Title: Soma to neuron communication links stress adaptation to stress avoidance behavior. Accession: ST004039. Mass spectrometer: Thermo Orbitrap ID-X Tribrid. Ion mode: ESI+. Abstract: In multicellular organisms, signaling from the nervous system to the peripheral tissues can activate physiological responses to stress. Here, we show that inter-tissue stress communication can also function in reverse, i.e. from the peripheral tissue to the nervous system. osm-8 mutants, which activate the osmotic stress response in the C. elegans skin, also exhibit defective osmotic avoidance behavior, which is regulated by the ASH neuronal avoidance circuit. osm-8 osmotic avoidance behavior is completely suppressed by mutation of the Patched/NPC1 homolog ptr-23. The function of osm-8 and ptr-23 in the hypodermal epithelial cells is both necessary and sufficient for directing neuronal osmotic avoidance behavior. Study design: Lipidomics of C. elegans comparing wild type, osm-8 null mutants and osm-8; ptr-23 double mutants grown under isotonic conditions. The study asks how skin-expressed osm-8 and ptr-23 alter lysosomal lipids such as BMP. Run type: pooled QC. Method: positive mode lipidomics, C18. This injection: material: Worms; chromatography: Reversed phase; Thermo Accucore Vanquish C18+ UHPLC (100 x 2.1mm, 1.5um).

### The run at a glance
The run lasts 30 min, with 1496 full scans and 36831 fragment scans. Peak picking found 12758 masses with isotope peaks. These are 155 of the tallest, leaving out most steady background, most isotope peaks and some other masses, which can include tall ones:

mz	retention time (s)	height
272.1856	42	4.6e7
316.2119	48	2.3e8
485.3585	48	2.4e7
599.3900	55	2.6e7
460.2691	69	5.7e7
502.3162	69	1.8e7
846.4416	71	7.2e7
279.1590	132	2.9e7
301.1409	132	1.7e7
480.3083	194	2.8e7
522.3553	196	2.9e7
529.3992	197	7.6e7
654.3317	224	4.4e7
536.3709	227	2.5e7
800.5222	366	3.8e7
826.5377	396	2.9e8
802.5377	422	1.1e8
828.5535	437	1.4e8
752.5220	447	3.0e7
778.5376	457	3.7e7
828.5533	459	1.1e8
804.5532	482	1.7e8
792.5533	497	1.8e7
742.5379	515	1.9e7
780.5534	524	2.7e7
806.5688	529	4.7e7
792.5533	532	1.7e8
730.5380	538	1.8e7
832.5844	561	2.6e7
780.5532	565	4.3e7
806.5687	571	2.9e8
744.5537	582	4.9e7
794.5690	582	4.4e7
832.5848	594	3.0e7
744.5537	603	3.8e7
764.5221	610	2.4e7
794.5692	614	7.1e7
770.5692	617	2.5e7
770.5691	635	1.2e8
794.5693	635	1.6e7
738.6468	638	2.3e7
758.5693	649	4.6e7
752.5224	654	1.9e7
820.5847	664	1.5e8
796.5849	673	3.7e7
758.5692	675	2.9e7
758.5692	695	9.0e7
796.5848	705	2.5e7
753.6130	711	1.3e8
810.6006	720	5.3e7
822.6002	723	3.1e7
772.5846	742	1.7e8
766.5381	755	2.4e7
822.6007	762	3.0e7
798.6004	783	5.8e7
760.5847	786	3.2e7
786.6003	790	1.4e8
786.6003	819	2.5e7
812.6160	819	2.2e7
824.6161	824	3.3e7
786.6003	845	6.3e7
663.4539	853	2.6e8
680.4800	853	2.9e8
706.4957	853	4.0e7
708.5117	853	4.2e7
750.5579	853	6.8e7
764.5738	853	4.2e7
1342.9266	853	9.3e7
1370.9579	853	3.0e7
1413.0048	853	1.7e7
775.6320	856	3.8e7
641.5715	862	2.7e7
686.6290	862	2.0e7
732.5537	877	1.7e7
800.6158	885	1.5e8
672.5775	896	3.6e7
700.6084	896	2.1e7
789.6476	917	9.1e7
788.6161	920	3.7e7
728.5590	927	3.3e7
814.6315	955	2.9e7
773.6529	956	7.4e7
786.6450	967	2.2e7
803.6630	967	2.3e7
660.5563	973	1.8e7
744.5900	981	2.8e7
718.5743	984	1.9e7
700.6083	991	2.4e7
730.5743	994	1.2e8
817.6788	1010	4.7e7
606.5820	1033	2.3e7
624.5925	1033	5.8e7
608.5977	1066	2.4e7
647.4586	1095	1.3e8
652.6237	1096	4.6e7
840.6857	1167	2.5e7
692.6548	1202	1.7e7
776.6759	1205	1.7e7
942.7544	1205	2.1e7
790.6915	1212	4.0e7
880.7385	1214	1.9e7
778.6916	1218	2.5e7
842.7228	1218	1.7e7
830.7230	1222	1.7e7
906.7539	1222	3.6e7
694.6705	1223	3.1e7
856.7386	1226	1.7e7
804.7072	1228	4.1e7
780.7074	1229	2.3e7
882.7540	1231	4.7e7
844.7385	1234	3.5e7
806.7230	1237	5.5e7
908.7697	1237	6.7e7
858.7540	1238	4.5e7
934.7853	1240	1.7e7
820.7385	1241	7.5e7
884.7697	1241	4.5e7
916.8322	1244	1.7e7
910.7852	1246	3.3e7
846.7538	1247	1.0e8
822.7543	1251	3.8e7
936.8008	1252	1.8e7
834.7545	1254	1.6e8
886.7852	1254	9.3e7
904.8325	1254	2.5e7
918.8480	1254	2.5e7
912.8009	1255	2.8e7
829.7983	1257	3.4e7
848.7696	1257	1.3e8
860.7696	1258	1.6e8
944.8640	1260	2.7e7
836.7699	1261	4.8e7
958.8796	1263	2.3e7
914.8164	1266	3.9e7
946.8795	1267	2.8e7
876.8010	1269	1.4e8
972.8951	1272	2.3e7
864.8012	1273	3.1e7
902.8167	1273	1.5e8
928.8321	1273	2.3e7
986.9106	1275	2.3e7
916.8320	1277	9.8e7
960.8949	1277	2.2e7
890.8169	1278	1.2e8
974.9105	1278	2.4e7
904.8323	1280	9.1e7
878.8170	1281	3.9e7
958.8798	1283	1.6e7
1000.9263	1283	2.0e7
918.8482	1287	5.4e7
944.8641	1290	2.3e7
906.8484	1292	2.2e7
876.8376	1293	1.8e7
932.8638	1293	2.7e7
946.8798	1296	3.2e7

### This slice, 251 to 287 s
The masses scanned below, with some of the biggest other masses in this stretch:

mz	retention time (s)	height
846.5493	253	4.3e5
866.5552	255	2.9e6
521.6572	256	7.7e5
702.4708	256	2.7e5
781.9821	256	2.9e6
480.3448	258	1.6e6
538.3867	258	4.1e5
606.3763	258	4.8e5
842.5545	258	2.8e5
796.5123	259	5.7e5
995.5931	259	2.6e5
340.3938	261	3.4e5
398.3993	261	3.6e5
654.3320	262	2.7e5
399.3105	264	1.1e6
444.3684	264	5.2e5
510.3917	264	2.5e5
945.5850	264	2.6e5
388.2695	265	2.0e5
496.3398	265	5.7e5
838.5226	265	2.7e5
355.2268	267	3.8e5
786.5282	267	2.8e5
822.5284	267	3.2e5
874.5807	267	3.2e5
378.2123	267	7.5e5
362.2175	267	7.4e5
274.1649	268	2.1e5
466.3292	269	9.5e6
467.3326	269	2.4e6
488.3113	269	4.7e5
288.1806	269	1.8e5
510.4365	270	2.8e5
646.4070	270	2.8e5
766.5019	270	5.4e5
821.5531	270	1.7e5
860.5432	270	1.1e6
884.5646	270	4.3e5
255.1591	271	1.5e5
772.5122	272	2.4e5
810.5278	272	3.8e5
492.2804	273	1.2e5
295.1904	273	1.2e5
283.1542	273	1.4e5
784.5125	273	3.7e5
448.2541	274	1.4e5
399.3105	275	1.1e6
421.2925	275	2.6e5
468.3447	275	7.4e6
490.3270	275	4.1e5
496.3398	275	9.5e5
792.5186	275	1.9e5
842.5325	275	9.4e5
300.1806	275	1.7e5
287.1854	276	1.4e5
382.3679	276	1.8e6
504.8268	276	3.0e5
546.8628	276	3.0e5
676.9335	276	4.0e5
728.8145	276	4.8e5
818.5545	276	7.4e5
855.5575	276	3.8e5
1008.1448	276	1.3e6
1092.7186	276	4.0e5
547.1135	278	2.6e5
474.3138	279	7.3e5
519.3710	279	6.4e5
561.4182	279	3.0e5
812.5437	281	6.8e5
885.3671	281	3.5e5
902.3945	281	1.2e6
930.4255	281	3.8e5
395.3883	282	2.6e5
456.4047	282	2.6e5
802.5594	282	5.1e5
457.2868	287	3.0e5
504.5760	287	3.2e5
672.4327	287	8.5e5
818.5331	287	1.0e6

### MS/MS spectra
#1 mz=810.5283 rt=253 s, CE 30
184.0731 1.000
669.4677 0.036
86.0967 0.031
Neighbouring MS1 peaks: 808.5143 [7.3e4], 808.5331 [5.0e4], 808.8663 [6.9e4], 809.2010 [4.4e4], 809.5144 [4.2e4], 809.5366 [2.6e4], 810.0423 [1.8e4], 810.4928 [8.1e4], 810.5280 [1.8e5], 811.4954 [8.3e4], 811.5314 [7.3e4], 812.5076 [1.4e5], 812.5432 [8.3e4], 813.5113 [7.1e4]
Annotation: Ion C44H77NO10P+, likely [M+H]+ of C44H76NO10P; structure open. Likely class: Glycerophospholipids.
Peaks: 184.0731 C5H15NO4P+
Ranked candidates: CCCCCCCCCCCCCCCC(=O)OCC(COP(=O)([O-])OCC[N+](C)(C)C)OC(=O)CCCC=CCC1C=CC(=O)C1=CC1OC1CCCCC as [M+H]+ 4%; CCCCCC=CC=CC(=O)CCCCCCCC(=O)OC(COC(=O)CCCCCCCCc1oc(CCC)c(C)c1C)COP(=O)(O)OCC[N+](C)(C)C as [M+H]+ 3%; CCC=CCC(O)C=CC=CCCCCCCCC(=O)OC(COC(=O)CCCCCCCCc1oc(CCC)c(C)c1C)COP(=O)(O)OCC[N+](C)(C)C as [M+H]+ 3%; CCC=CCC(O)C=CC=CCCCCCCCC(=O)OCC(COP(=O)(O)OCC[N+](C)(C)C)OC(=O)CCCCCCCCc1oc(CCC)c(C)c1C as [M+H]+ 3%; none of these 87%

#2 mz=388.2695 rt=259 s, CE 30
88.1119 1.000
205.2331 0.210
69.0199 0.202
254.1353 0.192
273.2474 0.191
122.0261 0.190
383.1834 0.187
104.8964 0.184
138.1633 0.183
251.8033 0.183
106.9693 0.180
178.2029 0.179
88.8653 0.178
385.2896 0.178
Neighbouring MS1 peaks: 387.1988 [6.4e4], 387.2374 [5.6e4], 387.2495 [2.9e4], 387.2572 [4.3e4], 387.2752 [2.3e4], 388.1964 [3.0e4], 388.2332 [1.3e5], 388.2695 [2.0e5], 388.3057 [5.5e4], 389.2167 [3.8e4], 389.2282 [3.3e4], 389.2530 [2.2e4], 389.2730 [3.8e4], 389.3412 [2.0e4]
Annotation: Best ion formula, uncertain: C20H38NO6+. A better scan would help confirm this. Some main peaks are unassigned, so the spectrum may be mixed. The spectrum may be mixed.

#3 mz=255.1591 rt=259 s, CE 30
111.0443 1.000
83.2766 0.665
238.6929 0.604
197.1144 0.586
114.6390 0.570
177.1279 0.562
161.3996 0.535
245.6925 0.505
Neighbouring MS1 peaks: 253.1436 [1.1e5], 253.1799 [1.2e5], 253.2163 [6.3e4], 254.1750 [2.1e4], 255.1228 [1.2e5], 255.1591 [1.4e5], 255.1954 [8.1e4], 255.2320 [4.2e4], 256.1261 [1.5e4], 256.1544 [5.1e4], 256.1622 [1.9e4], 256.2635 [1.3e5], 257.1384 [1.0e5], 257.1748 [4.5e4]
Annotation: Best ion formula, uncertain: C14H23O4+. Some main peaks are unassigned, so the spectrum may be mixed. The spectrum may be mixed.

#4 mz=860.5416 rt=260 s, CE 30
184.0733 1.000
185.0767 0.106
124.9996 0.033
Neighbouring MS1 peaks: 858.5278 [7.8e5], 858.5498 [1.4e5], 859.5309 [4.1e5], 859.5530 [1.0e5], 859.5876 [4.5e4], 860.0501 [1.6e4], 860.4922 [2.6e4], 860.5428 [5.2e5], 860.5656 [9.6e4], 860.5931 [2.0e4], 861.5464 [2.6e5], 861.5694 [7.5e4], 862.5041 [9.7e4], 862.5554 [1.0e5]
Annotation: Ion formula C46H80NNaO10P+; adduct and structure open. Likely class: Glycerophospholipids. This ion alone may not settle the call.

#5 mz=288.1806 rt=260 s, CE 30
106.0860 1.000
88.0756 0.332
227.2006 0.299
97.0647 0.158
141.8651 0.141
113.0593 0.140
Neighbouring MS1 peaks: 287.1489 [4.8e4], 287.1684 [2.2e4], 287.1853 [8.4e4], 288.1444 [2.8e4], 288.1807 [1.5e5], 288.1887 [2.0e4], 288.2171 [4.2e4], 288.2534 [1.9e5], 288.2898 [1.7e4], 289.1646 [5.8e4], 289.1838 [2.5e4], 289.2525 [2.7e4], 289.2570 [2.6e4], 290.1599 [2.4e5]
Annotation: Ion formula C14H26NO5+; adduct and structure open. A better scan would help confirm this. The spectrum may be mixed.
Peaks: 88.0756 C4H10NO+; 97.0647 C6H9O+; 106.0860 C4H12NO2+; 113.0593 C6H9O2+

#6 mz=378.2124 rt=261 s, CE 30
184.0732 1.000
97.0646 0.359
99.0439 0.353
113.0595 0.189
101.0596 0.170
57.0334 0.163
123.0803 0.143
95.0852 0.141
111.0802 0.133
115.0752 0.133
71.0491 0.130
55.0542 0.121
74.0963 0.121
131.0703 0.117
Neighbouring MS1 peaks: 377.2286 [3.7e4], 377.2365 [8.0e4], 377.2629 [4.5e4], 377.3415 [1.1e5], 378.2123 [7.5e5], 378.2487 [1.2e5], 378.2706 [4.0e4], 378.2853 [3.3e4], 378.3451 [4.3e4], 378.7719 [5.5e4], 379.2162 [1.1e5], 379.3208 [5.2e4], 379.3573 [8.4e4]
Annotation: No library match. No confident formula. Small ions: 131.0703 C6H11O3+, 123.0803 C8H11O+, 115.0752 C6H11O2+, 113.0595 C6H9O2+, 111.0802 C7H11O+, 101.0596 C5H9O2+, 99.0439 C5H7O2+, 97.0646 C6H9O+, 95.0852 C7H11+, 74.0963 C4H12N+, 71.0491 C4H7O+, 57.0334 C3H5O+, 55.0542 C4H7+.

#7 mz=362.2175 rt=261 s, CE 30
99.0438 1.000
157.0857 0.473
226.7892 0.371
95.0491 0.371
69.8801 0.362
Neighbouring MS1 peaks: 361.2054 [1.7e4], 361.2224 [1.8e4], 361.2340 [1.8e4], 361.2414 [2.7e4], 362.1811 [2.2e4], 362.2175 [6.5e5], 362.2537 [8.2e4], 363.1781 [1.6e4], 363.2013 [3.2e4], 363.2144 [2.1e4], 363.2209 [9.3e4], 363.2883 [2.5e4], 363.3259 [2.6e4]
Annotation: Ion C17H32NO7+, likely [M+NH4]+ of C17H28O7; structure open. A better scan would help confirm this.
Peaks: 95.0491 C6H7O+; 99.0438 C5H7O2+; 157.0857 C8H13O3+

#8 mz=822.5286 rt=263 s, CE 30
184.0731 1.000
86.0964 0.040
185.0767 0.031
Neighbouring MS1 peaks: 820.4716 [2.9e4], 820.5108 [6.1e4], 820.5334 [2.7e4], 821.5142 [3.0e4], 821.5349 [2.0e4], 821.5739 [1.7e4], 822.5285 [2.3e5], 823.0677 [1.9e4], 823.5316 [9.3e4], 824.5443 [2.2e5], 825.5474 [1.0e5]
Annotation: Best ion formula, uncertain: C45H77NO10P+.
Peaks: 184.0731 C5H15NO4P+

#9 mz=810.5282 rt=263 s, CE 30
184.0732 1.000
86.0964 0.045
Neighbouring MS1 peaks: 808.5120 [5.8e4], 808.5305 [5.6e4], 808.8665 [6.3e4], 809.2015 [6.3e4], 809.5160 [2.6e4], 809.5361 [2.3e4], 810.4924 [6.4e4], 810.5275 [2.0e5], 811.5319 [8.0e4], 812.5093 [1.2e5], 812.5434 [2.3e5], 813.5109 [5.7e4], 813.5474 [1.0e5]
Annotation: Ion C44H77NO10P+, likely [M+H]+ of C44H76NO10P; structure open. Likely class: Glycerophospholipids.
Peaks: 86.0964 C5H12N+; 184.0732 C5H15NO4P+
Ranked candidates: CCCCCCCCCCCCCCCC(=O)OCC(COP(=O)([O-])OCC[N+](C)(C)C)OC(=O)CCCC=CCC1C=CC(=O)C1=CC1OC1CCCCC as [M+H]+ 4%; CCCCCC=CC=CC(=O)CCCCCCCC(=O)OC(COC(=O)CCCCCCCCc1oc(CCC)c(C)c1C)COP(=O)(O)OCC[N+](C)(C)C as [M+H]+ 3%; CCC=CCC(O)C=CC=CCCCCCCCC(=O)OC(COC(=O)CCCCCCCCc1oc(CCC)c(C)c1C)COP(=O)(O)OCC[N+](C)(C)C as [M+H]+ 3%; CCC=CCC(O)C=CC=CCCCCCCCC(=O)OCC(COP(=O)(O)OCC[N+](C)(C)C)OC(=O)CCCCCCCCc1oc(CCC)c(C)c1C as [M+H]+ 3%; none of these 87%

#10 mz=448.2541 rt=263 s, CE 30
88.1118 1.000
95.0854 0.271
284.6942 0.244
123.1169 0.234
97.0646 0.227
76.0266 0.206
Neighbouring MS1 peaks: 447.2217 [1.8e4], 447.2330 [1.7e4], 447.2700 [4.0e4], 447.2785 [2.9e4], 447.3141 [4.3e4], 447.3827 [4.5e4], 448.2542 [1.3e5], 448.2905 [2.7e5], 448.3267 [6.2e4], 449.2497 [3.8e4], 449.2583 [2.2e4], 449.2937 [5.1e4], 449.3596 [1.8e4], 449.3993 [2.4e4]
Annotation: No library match. No confident formula. Small ions: 123.1169 C9H15+, 97.0646 C6H9O+, 95.0854 C7H11+, 88.1118 C5H14N+. The spectrum may be mixed.

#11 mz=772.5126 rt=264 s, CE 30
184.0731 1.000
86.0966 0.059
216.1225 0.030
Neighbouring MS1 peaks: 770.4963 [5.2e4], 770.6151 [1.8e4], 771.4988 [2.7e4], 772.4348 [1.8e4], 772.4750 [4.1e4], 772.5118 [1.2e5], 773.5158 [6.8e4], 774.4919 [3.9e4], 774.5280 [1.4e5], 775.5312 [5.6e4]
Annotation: Ion C41H75NO10P+, likely [M+H]+ of C41H74NO10P; structure open. Likely class: Glycerophospholipids.
Peaks: 86.0966 C5H12N+; 184.0731 C5H15NO4P+

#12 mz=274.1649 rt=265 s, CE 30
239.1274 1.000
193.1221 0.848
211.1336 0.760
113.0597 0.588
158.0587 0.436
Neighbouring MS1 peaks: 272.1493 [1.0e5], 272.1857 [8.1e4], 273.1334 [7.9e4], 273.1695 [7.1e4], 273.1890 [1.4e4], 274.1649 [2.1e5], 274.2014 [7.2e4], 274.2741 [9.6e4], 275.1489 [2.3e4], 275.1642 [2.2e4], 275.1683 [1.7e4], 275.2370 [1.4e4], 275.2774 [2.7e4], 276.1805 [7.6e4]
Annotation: Best ion formula, uncertain: C13H24NO5+.
Peaks: 113.0597 C6H9O2+; 193.1221 C12H17O2+; 239.1274 C13H19O4+ (H2O + NH3 lost)

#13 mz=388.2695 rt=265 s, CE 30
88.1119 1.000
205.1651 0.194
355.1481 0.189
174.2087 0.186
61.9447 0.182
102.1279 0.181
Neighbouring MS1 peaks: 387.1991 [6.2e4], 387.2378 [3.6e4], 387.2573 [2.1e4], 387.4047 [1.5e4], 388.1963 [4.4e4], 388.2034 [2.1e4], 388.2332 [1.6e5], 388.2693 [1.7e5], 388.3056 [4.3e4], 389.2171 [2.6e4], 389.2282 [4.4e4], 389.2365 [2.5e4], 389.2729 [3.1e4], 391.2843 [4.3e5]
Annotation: Best ion formula, uncertain: C20H38NO6+. A better scan would help confirm this. The spectrum may be mixed.
Peaks: 88.1119 C5H14N+; 102.1279 C6H16N+

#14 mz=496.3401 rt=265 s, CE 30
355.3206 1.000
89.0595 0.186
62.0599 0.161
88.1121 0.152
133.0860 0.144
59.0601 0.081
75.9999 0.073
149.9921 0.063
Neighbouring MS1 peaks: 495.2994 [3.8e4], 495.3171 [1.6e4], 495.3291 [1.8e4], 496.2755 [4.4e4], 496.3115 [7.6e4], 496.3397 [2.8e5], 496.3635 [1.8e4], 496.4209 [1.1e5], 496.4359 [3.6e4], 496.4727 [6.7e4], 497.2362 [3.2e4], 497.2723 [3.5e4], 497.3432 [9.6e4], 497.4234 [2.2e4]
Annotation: Ion formula C24H51NO7P+; adduct and structure open.
Peaks: 62.0599 C2H8NO+; 88.1121 C5H14N+; 355.3206 C22H43O3+

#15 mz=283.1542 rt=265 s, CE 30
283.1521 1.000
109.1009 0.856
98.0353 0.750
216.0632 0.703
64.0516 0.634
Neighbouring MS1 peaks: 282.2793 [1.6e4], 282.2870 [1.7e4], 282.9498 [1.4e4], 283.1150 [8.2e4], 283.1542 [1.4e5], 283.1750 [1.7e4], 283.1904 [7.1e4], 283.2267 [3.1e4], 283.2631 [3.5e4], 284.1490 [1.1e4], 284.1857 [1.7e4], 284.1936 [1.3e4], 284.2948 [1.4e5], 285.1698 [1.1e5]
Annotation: Best ion formula, uncertain: C15H23O5+. This ion alone may not settle the call. The spectrum may be mixed.
Peaks: 109.1009 C8H13+; 283.1521 precursor

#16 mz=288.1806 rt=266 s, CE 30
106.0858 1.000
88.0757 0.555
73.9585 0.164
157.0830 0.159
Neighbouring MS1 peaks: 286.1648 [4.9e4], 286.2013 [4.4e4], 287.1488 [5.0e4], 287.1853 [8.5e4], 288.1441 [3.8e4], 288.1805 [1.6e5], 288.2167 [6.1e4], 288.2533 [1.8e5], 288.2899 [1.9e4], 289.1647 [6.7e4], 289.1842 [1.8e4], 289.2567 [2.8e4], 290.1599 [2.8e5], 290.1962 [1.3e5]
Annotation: Ion formula C14H26NO5+; adduct and structure open.
Peaks: 88.0757 C4H10NO+; 106.0858 C4H12NO2+

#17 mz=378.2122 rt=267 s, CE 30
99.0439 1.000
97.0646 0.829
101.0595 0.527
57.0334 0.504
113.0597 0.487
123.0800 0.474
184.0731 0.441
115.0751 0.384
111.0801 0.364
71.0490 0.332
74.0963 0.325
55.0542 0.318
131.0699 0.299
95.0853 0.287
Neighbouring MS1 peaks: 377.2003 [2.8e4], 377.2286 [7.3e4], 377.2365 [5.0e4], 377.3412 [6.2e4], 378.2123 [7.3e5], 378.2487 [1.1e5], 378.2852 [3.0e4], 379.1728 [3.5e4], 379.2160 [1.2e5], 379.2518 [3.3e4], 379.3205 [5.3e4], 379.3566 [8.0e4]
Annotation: Level 4: C17H32NO8+.
Peaks: 55.0542 C4H7+; 57.0334 C3H5O+; 71.0490 C4H7O+; 95.0853 C7H11+; 97.0646 C6H9O+; 99.0439 C5H7O2+; 101.0595 C5H9O2+; 111.0801 C7H11O+; 113.0597 C6H9O2+; 115.0751 C6H11O2+; 123.0800 C8H11O+; 131.0699 C6H11O3+

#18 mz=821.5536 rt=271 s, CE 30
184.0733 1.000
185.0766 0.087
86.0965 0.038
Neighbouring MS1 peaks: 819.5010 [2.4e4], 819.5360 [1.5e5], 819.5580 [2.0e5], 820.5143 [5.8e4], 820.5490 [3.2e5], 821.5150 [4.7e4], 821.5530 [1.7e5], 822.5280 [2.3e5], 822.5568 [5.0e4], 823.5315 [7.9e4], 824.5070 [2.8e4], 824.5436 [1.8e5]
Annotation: Likely the lipid PC 38:7;O (C46H78NO9P, [M+H]+). The selected precursor is its M+1 isotope peak.

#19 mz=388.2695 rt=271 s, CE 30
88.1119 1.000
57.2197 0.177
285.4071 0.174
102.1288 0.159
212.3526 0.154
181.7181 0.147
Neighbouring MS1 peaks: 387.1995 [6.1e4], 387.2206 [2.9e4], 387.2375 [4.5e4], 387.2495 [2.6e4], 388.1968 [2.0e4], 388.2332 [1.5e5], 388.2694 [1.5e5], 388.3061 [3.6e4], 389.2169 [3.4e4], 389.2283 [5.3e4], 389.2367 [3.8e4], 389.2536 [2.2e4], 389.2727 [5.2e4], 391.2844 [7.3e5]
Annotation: Best ion formula, uncertain: C20H38NO6+. A better scan would help confirm this. The spectrum may be mixed.
Peaks: 88.1119 C5H14N+

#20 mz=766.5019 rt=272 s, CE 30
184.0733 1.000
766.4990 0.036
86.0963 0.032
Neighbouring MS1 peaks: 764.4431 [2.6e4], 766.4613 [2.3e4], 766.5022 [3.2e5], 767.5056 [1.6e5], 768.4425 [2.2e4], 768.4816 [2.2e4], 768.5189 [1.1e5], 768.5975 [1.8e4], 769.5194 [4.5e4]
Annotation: Tentatively the lipid PC 34:6;O (C42H72NO9P, [M+H]+).
Peaks: 184.0733 C5H15NO4P+; 766.4990 precursor

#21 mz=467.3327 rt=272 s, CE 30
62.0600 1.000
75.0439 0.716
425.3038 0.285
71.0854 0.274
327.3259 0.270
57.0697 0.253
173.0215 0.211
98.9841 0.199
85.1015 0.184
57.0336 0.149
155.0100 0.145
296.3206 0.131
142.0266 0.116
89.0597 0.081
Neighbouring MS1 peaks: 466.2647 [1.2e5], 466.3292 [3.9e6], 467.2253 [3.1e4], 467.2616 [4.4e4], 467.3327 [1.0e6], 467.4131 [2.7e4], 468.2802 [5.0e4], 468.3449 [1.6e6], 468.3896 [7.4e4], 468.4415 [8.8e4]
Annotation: Likely the lipid LPE O-18:1 (C23H48NO6P, [M+H]+). The selected precursor is its M+1 isotope peak.

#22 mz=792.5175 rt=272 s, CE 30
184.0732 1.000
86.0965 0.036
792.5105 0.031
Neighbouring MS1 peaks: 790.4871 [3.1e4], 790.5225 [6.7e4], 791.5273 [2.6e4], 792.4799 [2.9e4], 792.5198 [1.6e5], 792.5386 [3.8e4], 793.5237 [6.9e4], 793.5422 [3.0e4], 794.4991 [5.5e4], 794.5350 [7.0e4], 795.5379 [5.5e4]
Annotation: Tentatively the lipid PC 36:7;O (C44H74NO9P, [M+H]+).
Peaks: 184.0732 C5H15NO4P+; 792.5105 precursor

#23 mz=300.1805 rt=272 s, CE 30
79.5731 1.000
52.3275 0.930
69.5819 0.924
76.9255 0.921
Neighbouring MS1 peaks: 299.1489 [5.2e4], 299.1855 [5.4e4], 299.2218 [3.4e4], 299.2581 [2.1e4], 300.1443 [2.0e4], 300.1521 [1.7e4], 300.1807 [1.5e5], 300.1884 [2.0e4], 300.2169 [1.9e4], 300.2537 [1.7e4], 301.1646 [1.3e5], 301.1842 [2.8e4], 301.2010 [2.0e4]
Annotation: Best ion formula, uncertain: C15H26NO5+. A better scan would help confirm this. Some main peaks are unassigned, so the spectrum may be mixed.

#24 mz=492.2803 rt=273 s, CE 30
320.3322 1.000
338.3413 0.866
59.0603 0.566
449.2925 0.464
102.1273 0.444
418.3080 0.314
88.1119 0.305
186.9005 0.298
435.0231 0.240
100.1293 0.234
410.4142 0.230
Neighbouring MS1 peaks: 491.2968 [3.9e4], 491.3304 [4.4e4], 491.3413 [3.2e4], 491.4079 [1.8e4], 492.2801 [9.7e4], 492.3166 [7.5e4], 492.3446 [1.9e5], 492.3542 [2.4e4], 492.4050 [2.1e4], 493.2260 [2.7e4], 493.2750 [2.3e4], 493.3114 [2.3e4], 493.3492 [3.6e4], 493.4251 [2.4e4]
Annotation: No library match. No confident formula. Small ions: 102.1273 C6H16N+, 88.1119 C5H14N+, 59.0603 C2H7N2+. The spectrum may be mixed.

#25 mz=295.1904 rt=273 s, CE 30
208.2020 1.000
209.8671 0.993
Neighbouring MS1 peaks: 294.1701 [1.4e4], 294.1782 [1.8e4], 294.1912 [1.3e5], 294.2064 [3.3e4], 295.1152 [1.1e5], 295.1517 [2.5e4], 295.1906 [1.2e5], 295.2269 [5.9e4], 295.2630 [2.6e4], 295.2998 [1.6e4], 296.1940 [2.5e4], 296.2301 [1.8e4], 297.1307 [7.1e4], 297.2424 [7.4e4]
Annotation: Ion formula C17H27O4+; adduct and structure open. A better scan would help confirm this. The spectrum may be mixed.

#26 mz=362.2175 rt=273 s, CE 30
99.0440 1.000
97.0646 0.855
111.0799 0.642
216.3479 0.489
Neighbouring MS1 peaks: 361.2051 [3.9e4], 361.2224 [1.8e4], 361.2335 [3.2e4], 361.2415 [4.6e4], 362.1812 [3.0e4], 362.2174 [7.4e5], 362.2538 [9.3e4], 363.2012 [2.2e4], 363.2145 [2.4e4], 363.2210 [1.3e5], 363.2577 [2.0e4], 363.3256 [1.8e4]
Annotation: Ion formula C17H32NO7+; adduct and structure open.
Peaks: 97.0646 C6H9O+; 99.0440 C5H7O2+; 111.0799 C7H11O+
Ranked candidates for C17H28O7 [M+NH4]+: [6-oxo-6-(2-prop-2-enoyloxyethoxy)hexyl] 6-hydroxyhexanoate, C=CC(=O)OCCOC(=O)CCCCCOC(=O)CCCCCO 26%; Monic acid A, CC(=CC(=O)O)CC1OCC(CC2OC2C(C)C(C)O)C(O)C1O 10%; none of these 64%

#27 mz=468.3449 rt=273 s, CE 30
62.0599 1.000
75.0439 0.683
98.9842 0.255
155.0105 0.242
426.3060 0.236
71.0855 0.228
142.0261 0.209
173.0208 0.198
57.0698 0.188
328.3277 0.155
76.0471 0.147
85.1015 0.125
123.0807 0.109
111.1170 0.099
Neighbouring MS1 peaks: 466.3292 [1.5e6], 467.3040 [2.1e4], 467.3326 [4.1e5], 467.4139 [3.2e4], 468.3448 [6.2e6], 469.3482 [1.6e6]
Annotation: Ion C23H51NO6P+, likely [M+H]+ of C23H50NO6P; structure open. Likely class: Glycerophospholipids.
Peaks: 57.0698 C4H9+; 62.0599 C2H8NO+; 71.0855 C5H11+; 75.0439 C3H7O2+; 85.1015 C6H13+; 98.9842 H4O4P+; 111.1170 C8H15+; 123.0807 C8H11O+; 142.0261 C2H9NO4P+; 155.0105 C3H8O5P+; 173.0208 C3H10O6P+

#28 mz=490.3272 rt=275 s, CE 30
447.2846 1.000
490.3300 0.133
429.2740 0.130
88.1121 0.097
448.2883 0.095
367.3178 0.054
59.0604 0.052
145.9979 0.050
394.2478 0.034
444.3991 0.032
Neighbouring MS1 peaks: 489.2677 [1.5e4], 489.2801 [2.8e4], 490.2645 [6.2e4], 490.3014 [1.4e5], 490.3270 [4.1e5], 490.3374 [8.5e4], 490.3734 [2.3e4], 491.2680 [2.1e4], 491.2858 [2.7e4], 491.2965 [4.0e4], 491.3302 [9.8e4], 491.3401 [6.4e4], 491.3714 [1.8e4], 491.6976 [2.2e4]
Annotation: Comes out with scan 27, and the two masses fit one molecule, C23H50NO6P, as [M+H]+ there and [M+Na]+ here. Likely the lipid LPE O-18:0 (C23H50NO6P, [M+Na]+).
Peaks: 88.1121 C5H14N+; 145.9979 C2H6NNaO3P+; 367.3178 C21H44NaO3+; 429.2740 C21H43NaO5P+ (C2H7NO lost); 447.2846 C21H45NaO6P+ (C2H5N lost); 490.3300 precursor

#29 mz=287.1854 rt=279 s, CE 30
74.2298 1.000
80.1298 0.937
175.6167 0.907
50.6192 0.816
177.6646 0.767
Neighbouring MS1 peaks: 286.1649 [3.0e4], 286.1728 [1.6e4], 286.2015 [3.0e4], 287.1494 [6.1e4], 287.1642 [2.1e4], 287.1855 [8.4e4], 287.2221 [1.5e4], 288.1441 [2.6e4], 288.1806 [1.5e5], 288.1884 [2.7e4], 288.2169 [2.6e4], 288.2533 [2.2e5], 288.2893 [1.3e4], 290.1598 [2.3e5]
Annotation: Best ion formula, uncertain: C15H27O5+. This ion alone may not settle the call. Some main peaks are unassigned, so the spectrum may be mixed. The spectrum may be mixed.

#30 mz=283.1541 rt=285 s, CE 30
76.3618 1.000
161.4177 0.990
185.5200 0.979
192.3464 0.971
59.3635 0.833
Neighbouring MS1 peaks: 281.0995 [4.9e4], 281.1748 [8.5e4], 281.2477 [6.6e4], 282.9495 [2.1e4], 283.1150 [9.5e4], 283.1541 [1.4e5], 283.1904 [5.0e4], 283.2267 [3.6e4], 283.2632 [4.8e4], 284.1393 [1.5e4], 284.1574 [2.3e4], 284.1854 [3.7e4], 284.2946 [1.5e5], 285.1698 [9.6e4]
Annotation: Best ion formula, uncertain: C15H23O5+. A better scan would help confirm this. Some main peaks are unassigned, so the spectrum may be mixed. The spectrum may be mixed.

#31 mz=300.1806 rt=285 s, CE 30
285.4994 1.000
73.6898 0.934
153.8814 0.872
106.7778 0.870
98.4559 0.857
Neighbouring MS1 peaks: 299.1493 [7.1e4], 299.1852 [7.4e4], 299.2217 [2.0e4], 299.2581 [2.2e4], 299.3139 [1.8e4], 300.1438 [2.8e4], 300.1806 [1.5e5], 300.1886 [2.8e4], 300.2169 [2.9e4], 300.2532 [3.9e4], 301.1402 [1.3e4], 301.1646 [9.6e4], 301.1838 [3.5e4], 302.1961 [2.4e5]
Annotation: Best ion formula, uncertain: C15H26NO5+. A better scan would help confirm this. Some main peaks are unassigned, so the spectrum may be mixed.

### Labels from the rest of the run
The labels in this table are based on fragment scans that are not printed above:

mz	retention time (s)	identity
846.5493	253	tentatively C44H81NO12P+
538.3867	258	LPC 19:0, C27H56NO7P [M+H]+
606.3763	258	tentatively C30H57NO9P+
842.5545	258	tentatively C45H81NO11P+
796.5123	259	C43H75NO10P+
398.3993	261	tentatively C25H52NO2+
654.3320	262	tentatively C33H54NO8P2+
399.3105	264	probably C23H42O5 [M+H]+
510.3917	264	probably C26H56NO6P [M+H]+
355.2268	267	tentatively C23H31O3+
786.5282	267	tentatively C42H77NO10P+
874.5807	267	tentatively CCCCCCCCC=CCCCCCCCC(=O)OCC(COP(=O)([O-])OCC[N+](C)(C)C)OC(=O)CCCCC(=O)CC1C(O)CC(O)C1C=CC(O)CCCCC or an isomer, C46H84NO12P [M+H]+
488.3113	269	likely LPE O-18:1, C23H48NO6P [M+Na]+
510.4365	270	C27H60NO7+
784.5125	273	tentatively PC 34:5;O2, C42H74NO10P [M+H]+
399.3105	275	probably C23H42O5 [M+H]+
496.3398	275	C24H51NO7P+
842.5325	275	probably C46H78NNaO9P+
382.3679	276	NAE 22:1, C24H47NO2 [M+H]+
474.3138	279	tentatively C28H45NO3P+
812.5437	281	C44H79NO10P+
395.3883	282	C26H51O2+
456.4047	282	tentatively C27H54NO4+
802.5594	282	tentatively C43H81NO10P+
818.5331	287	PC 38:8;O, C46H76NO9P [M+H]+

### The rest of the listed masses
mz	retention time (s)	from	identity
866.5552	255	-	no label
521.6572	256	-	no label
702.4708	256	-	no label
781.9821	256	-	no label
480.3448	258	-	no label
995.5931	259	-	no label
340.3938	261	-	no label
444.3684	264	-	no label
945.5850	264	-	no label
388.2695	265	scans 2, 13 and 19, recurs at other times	tentatively C20H38NO6+ (the spectrum may be mixed) (perhaps background, or a peak's tail)
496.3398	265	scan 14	C24H51NO7P+
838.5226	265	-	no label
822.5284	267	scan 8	tentatively C45H77NO10P+
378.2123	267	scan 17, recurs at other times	C17H32NO8+ (perhaps background, or a peak's tail)
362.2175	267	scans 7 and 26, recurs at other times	probably C17H28O7 [M+NH4]+ (perhaps background, or a peak's tail)
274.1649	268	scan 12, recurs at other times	tentatively C13H24NO5+ (perhaps background, or a peak's tail)
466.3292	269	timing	probably [M+H]+ of the molecule that gives 488.3113 (likely LPE O-18:1)
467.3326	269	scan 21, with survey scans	probably an isotope peak of 466.3292
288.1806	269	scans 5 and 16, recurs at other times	probably C14H26NO5+ (the spectrum may be mixed) (perhaps background, or a peak's tail)
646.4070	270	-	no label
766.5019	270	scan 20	tentatively PC 34:6;O, C42H72NO9P [M+H]+
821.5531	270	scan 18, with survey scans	probably an isotope peak of 818.5545
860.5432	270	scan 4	probably C46H80NNaO10P+
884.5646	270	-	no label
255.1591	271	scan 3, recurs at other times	tentatively C14H23O4+ (the spectrum may be mixed) (perhaps background, or a peak's tail)
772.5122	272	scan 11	probably C41H74NO10P [M+H]+
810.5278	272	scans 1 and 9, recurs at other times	probably C44H76NO10P [M+H]+ (perhaps background, or a peak's tail)
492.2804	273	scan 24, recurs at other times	no label (perhaps background, or a peak's tail)
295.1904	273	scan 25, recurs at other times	probably C17H27O4+ (the spectrum may be mixed) (perhaps background, or a peak's tail)
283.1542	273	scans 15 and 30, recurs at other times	tentatively C15H23O5+ (the spectrum may be mixed) (perhaps background, or a peak's tail)
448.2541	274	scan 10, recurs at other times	no label (perhaps background, or a peak's tail)
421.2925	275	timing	probably [M+Na]+ of the molecule that gives 399.3105 (C23H42O5)
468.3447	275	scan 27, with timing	probably [M+H]+ of the molecule that gives 490.3270 (likely LPE O-18:0)
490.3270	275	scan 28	likely LPE O-18:0, C23H50NO6P [M+Na]+
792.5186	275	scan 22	tentatively PC 36:7;O, C44H74NO9P [M+H]+
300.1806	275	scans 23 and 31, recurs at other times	tentatively C15H26NO5+ (the spectrum may be mixed) (perhaps background, or a peak's tail)
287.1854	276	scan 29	tentatively C15H27O5+ (the spectrum may be mixed)
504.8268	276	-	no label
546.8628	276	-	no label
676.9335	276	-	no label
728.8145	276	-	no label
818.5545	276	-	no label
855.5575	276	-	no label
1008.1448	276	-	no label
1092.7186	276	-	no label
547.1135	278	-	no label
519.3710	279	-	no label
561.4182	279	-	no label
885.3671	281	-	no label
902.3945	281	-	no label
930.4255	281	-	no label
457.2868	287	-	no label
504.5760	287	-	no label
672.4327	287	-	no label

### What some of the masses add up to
- At 269 s, 2 masses probably come from one molecule, likely LPE O-18:1 (C23H48NO6P): 488.3113 [M+Na]+ and 466.3292 [M+H]+.
- At 275 s, 2 masses probably come from one molecule, likely LPE O-18:0 (C23H50NO6P): 490.3270 [M+Na]+ and 468.3447 [M+H]+.
- At 275 s, 2 masses probably come from one molecule, C23H42O5: 399.3105 [M+H]+ and 421.2925 [M+Na]+.